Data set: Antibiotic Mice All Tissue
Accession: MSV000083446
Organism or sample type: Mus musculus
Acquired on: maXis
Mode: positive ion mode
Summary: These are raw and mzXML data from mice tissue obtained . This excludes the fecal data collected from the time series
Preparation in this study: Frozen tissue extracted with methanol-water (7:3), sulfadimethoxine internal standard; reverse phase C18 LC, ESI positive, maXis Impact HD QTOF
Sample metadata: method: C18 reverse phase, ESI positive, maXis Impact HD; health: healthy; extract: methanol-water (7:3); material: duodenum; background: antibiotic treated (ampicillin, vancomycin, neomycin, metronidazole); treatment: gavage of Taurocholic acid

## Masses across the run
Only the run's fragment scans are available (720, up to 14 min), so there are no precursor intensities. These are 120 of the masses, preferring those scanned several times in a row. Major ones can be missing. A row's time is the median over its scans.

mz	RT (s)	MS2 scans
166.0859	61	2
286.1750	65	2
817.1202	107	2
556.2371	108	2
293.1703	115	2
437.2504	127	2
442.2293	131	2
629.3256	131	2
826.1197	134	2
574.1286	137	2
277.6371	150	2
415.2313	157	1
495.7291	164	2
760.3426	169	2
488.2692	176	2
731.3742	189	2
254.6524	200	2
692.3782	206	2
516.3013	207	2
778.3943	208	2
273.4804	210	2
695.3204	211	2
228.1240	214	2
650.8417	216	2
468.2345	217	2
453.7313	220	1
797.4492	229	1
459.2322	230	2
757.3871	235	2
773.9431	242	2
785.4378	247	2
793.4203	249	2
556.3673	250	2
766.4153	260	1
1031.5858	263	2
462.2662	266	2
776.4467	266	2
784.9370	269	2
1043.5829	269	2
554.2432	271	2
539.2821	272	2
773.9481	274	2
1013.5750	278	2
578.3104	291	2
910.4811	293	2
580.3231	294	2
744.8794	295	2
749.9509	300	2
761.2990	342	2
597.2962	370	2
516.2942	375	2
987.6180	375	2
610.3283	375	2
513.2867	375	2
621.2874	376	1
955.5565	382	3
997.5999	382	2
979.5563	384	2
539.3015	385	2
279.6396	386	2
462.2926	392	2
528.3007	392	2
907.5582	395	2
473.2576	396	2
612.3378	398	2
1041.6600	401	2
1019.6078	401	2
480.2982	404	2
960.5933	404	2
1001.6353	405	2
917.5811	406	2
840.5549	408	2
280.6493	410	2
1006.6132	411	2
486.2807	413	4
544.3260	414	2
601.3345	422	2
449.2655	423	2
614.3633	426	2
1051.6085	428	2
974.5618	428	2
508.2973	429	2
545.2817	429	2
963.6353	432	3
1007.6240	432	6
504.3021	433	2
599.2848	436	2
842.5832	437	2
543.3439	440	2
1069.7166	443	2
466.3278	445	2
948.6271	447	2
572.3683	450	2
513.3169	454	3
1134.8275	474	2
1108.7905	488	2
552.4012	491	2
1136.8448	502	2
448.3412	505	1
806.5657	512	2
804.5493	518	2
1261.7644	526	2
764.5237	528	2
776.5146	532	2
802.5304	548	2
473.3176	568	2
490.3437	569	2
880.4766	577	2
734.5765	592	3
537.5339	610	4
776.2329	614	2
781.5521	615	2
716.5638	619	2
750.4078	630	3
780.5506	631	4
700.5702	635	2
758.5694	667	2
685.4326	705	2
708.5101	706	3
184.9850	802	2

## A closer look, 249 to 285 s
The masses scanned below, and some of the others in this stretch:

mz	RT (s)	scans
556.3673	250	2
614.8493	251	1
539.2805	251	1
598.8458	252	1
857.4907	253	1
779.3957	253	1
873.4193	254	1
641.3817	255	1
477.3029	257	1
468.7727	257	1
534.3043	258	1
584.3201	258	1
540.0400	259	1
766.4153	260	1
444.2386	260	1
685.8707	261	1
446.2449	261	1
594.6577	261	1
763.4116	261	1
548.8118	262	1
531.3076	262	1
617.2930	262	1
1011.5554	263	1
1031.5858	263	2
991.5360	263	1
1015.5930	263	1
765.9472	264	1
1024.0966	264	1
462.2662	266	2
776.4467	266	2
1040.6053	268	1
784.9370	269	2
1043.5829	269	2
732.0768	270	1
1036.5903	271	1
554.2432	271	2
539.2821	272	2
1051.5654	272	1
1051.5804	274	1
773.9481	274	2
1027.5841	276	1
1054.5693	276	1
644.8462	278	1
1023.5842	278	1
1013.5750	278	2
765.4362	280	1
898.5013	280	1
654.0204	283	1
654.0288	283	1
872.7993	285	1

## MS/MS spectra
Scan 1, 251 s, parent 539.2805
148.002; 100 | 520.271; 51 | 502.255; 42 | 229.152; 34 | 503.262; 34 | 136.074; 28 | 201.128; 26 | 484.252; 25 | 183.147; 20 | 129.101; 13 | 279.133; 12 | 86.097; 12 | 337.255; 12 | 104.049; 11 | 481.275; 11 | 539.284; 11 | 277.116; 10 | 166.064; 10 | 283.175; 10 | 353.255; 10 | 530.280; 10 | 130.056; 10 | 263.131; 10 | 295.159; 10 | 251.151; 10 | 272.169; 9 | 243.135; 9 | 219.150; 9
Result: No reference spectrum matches. No confident formula. By mass alone: 104.049 C7H6N+, 86.097 C5H12N+.

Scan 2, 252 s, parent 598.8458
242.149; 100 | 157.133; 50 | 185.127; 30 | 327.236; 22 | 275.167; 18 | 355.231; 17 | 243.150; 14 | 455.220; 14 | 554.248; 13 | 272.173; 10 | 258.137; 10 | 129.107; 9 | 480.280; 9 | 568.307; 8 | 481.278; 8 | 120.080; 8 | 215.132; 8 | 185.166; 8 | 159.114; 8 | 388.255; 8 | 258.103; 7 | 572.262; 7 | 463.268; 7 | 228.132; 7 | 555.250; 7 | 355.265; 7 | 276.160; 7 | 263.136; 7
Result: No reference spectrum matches. No confident formula. By mass alone: 120.080 C8H10N+.

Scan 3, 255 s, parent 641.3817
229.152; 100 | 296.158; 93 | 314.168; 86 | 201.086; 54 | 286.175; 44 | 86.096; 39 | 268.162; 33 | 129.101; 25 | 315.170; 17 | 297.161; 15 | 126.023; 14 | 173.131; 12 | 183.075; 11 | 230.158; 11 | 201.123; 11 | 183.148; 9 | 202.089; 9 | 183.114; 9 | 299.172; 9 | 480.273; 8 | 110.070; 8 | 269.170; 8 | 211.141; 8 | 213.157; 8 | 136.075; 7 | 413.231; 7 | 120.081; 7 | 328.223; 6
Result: Tentative composition C30H53N6O9+.
Fragment ions: 413.231 C14H33N6O8+; 328.223 C16H30N3O4+; 286.175 C13H24N3O4+; 201.123 C9H17N2O3+; 201.086 C8H13N2O4+; 183.148 C10H19N2O+; 183.075 C8H11N2O3+; 173.131 C13H17+; 136.075 C8H10NO+; 129.101 C6H13N2O+; 120.081 C8H10N+; 86.096 C5H12N+

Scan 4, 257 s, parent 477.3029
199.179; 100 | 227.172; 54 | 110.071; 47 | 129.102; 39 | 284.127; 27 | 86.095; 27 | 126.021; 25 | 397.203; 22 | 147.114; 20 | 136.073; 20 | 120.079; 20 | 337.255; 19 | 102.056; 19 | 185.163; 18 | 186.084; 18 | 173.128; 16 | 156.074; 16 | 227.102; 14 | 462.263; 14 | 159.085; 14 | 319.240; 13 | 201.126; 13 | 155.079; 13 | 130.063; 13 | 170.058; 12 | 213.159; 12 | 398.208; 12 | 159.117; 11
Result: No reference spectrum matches. No confident formula. By mass alone: 159.117 C12H15+, 102.056 C4H8NO2+.

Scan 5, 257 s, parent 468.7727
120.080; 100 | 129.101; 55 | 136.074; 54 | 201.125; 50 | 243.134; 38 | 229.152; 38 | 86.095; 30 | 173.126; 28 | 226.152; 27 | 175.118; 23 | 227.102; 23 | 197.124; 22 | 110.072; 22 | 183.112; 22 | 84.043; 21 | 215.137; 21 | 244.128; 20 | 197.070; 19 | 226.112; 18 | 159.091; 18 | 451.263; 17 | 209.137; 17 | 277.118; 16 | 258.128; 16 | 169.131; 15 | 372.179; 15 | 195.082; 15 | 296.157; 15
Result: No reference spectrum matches. No confident formula. By mass alone: 159.091 C10H11N2+, 120.080 C8H10N+, 86.095 C5H12N+. Possible markers: 159.091 (tryptophan immonium), 120.080 (phenylalanine immonium), 86.095 (leucine or isoleucine immonium).

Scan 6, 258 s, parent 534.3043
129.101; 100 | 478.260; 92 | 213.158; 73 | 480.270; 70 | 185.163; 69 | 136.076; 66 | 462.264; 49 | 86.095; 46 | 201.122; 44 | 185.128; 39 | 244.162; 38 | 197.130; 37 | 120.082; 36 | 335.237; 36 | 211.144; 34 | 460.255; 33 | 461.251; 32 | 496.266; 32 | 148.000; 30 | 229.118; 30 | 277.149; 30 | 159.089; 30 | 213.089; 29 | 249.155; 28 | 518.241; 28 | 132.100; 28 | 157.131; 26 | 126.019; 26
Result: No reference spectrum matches. No confident formula. Mass differences fit 3 H2O to 480.270. By mass alone: 126.019 C5H4NO3+.

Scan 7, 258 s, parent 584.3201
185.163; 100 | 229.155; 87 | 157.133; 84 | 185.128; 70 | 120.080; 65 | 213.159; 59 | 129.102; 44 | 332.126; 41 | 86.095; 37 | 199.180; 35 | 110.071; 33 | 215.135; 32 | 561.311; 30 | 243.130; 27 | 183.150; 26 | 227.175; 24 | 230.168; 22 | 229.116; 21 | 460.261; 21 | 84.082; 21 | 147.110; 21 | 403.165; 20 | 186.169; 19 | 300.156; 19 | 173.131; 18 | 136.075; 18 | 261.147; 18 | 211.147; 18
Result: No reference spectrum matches. No confident formula. By mass alone: 157.133 C8H17N2O+, 120.080 C8H10N+. Possible markers: 120.080 (phenylalanine immonium).

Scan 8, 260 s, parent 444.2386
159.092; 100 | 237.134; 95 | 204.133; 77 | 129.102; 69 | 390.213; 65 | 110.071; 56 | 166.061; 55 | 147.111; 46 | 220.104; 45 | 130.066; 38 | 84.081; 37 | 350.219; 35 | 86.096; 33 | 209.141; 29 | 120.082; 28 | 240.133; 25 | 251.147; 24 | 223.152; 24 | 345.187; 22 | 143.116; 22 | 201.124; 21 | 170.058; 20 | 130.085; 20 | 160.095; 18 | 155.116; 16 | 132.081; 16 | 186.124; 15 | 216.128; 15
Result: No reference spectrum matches. No confident formula. By mass alone: 132.081 C9H10N+, 130.066 C9H8N+, 86.096 C5H12N+, 84.081 C5H10N+. Possible markers: 130.066 (indole methylene), 86.096 (leucine or isoleucine immonium), 84.081 (lysine or pipecolate immonium).

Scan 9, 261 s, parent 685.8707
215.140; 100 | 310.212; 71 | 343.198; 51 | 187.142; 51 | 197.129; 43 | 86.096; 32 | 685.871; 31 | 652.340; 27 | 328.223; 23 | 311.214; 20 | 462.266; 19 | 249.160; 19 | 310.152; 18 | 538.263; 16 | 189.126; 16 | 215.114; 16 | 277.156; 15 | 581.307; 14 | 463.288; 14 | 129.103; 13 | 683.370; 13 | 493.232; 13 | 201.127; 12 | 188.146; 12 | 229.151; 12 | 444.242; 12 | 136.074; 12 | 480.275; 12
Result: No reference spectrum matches. No confident formula. By mass alone: 129.103 C6H13N2O+, 86.096 C5H12N+. Possible markers: 86.096 (leucine or isoleucine immonium).

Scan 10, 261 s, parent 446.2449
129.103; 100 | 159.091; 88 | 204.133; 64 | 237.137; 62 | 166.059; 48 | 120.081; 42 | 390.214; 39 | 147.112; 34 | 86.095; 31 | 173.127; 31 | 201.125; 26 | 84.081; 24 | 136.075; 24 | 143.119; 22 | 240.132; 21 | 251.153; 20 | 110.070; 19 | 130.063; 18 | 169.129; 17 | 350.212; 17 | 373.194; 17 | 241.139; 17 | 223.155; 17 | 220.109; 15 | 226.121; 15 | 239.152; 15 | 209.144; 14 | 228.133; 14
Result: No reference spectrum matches. No confident formula. By mass alone: 159.091 C10H11N2+, 147.112 C6H15N2O2+, 129.103 C6H13N2O+, 120.081 C8H10N+, 110.070 C5H8N3+, 86.095 C5H12N+, 84.081 C5H10N+. Possible markers: 159.091 (tryptophan immonium), 120.081 (phenylalanine immonium), 110.070 (histidine immonium).

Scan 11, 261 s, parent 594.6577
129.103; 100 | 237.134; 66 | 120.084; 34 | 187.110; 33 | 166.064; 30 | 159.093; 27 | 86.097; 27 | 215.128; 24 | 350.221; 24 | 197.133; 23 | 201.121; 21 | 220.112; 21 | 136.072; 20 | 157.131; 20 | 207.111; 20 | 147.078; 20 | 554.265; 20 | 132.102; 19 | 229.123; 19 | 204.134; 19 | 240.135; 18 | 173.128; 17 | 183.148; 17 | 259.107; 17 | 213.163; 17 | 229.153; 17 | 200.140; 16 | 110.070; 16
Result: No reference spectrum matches. No confident formula. By mass alone: 132.102 C6H14NO2+, 129.103 C6H13N2O+.

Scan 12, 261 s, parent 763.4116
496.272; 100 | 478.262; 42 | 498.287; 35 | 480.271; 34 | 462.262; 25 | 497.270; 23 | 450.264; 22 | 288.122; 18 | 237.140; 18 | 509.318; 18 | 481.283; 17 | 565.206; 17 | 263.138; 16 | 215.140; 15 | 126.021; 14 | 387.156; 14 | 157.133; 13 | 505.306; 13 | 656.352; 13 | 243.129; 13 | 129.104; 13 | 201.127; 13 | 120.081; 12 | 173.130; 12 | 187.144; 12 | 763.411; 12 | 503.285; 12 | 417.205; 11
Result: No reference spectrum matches. No confident formula. By mass alone: 120.081 C8H10N+.

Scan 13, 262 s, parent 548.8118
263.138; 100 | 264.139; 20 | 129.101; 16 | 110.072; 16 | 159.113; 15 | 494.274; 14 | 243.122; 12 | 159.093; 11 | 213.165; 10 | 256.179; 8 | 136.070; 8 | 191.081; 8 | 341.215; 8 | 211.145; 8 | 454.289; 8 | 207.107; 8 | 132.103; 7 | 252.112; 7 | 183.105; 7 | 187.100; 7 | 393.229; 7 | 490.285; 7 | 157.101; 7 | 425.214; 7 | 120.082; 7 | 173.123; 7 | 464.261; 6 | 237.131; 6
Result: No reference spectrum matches. No confident formula. By mass alone: 157.101 C12H13+, 132.103 C6H14NO2+.

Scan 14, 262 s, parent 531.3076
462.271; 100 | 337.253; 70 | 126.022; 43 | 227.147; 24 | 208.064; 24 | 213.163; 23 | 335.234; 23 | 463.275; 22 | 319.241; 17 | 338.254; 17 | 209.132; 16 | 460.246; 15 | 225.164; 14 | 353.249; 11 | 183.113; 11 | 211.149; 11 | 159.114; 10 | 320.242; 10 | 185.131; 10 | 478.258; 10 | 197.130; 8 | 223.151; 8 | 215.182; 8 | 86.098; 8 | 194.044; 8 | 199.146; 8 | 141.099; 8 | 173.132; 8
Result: C26H47N2O7S+; most likely C26H43NO7S as [M+NH4]+. No structure assigned. Class: Steroids and steroid derivatives. This scan alone may not settle the call.
Chance of each structure for C26H43NO7S [M+NH4]+: 7-oxo-taurodeoxycholate, CC(CCC(=O)NCCS(=O)(=O)O)C1CCC2C3C(=O)CC4CC(O)CCC4(C)C3CC(O)C12C, p=0.16; CC(CCC(=O)NCCS(=O)(=O)O)C1CCC2C3C(O)C(=O)C4CC(O)CCC4(C)C3CCC12C (in silico), p=0.10; something else, p=0.74
Fragment ions: 478.258 C26H40NO5S+ (loss of 2 H2O + NH3); 460.246 C23H40O7S+•; 353.249 C21H37O2S+ (loss of C5H10N2O5); 227.147 C13H23OS+; 225.164 C17H21+; 223.151 C14H23S+; 215.182 C13H27S+; 213.163 C16H21+; 211.149 C16H19+; 208.064 C7H14NO4S+; 199.146 C15H19+; 194.044 C9H8NO4+; 185.131 C14H17+; 183.113 C9H15N2O2+; 173.132 C13H17+; 126.022 C2H8NO3S+

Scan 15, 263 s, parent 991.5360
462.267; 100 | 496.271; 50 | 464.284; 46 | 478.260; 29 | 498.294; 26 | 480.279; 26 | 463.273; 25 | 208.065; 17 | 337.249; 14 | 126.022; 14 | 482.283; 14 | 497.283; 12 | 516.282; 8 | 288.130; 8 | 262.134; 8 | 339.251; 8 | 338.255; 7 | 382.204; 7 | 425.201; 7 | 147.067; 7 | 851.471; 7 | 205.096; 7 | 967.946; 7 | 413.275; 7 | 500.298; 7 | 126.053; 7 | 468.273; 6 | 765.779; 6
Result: Tentative composition C52H83N2O12S2+. This ion alone may not settle the call.
Fragment ions: 413.275 C19H41O9+; 339.251 C20H35O4+; 208.065 C10H12N2OS+•; 205.096 C11H13N2O2+; 126.022 C2H8NO3S+

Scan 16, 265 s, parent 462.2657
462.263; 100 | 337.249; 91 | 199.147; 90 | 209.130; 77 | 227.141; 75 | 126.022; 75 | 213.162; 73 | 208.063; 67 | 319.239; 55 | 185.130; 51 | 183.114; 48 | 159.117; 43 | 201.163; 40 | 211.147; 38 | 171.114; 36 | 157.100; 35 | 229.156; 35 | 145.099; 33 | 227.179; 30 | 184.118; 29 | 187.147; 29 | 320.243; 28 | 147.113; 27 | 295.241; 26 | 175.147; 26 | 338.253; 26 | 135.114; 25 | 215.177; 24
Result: Tentative composition C26H40NO4S+. Possibly formed in the source.
Fragment ions: 462.263 C26H40NO4S+ precursor; 337.249 C24H33O+ (loss of C2H7NO3S); 319.239 C24H31+; 295.241 C22H31+ (loss of C4H9NO4S); 227.179 C17H23+; 227.141 C16H19O+; 213.162 C16H21+; 211.147 C16H19+; 208.063 C7H14NO4S+; 201.163 C15H21+; 199.147 C15H19+; 187.147 C14H19+; 175.147 C13H19+; 159.117 C12H15+; 157.100 C12H13+; 126.022 C2H8NO3S+

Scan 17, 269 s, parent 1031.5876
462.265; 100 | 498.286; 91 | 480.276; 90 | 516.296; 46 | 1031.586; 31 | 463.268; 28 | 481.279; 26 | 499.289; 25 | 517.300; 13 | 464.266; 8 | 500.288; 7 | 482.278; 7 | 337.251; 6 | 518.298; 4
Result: Composition C52H91N2O14S2+; not identified further. Class: Steroids and steroid derivatives.

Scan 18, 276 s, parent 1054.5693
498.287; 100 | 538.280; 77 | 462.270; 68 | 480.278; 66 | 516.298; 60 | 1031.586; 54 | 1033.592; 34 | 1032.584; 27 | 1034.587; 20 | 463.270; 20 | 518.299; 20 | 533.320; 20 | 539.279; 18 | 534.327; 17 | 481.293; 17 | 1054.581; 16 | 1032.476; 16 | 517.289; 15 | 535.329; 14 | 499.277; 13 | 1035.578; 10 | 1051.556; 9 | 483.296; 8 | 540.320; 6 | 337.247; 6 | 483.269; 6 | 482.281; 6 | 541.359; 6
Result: Composition C52H90N2NaO14S2+; not identified further. What was isolated is the M+1 isotope of that ion.

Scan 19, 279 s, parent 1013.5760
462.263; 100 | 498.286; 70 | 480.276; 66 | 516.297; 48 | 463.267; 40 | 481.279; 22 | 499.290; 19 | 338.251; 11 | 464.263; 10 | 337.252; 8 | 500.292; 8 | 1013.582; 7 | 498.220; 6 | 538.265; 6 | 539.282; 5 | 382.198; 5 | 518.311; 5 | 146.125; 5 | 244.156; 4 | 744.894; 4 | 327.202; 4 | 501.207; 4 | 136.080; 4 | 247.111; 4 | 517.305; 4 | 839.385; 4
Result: Tentative composition C52H89N2O13S2+. This ion alone may not settle the call.
Fragment ions: 1013.582 C52H89N2O13S2+ precursor; 327.202 C14H31O8+

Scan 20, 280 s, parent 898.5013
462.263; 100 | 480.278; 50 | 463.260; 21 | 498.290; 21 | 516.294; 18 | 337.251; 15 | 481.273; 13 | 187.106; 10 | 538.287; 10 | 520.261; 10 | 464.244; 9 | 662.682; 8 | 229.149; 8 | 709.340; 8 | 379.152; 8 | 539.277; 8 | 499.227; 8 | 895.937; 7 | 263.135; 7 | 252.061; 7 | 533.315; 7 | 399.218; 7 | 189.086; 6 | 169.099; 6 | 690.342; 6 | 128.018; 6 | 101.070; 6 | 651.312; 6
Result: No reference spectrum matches. No confident formula. By mass alone: 101.070 C4H9N2O+.

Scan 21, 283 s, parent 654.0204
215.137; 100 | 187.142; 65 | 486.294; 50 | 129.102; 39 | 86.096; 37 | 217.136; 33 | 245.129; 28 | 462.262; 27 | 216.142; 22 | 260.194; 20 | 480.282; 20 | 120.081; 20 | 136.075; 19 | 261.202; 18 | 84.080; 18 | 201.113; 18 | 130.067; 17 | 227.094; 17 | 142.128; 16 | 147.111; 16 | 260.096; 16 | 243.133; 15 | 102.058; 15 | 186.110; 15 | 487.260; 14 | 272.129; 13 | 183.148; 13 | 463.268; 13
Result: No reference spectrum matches. No confident formula. By mass alone: 120.081 C8H10N+, 86.096 C5H12N+, 84.080 C5H10N+. Possible markers: 120.081 (phenylalanine immonium), 86.096 (leucine or isoleucine immonium), 84.080 (lysine or pipecolate immonium).

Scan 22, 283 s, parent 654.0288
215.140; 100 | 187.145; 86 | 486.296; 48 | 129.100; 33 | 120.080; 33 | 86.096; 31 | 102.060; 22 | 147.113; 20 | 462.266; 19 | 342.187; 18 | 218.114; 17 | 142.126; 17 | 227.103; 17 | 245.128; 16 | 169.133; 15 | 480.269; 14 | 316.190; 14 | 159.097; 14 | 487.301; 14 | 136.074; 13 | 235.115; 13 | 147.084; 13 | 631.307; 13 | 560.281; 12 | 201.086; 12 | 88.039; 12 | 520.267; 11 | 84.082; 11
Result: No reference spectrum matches. No confident formula. By mass alone: 120.080 C8H10N+, 88.039 C3H6NO2+, 86.096 C5H12N+. Possible markers: 120.080 (phenylalanine immonium), 86.096 (leucine or isoleucine immonium).

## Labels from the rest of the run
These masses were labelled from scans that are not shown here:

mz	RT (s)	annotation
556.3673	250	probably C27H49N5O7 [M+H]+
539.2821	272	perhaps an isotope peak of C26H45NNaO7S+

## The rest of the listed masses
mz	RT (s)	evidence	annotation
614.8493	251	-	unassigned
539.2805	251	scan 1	unassigned
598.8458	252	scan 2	unassigned
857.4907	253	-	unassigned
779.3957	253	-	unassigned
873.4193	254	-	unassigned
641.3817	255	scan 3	tentatively C30H53N6O9+
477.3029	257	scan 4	unassigned
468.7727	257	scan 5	unassigned
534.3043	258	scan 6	unassigned
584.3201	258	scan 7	unassigned
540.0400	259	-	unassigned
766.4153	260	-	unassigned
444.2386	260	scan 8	unassigned
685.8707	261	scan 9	unassigned
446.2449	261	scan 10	unassigned
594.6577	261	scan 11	unassigned
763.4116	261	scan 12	unassigned
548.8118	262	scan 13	unassigned
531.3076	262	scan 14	probably C26H43NO7S [M+NH4]+
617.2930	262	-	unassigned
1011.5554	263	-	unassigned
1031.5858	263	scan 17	C52H91N2O14S2+
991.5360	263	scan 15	tentatively C52H83N2O12S2+
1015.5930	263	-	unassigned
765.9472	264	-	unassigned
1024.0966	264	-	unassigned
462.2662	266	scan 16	tentatively C26H40NO4S+
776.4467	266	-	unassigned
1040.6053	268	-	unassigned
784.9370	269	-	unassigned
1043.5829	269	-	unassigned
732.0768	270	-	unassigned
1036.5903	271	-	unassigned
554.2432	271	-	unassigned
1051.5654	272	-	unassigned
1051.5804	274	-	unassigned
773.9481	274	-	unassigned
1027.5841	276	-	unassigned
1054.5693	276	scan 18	perhaps an isotope peak of C52H90N2NaO14S2+
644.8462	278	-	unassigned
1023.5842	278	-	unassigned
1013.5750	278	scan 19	tentatively C52H89N2O13S2+
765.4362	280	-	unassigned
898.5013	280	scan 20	unassigned
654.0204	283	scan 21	unassigned
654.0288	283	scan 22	unassigned
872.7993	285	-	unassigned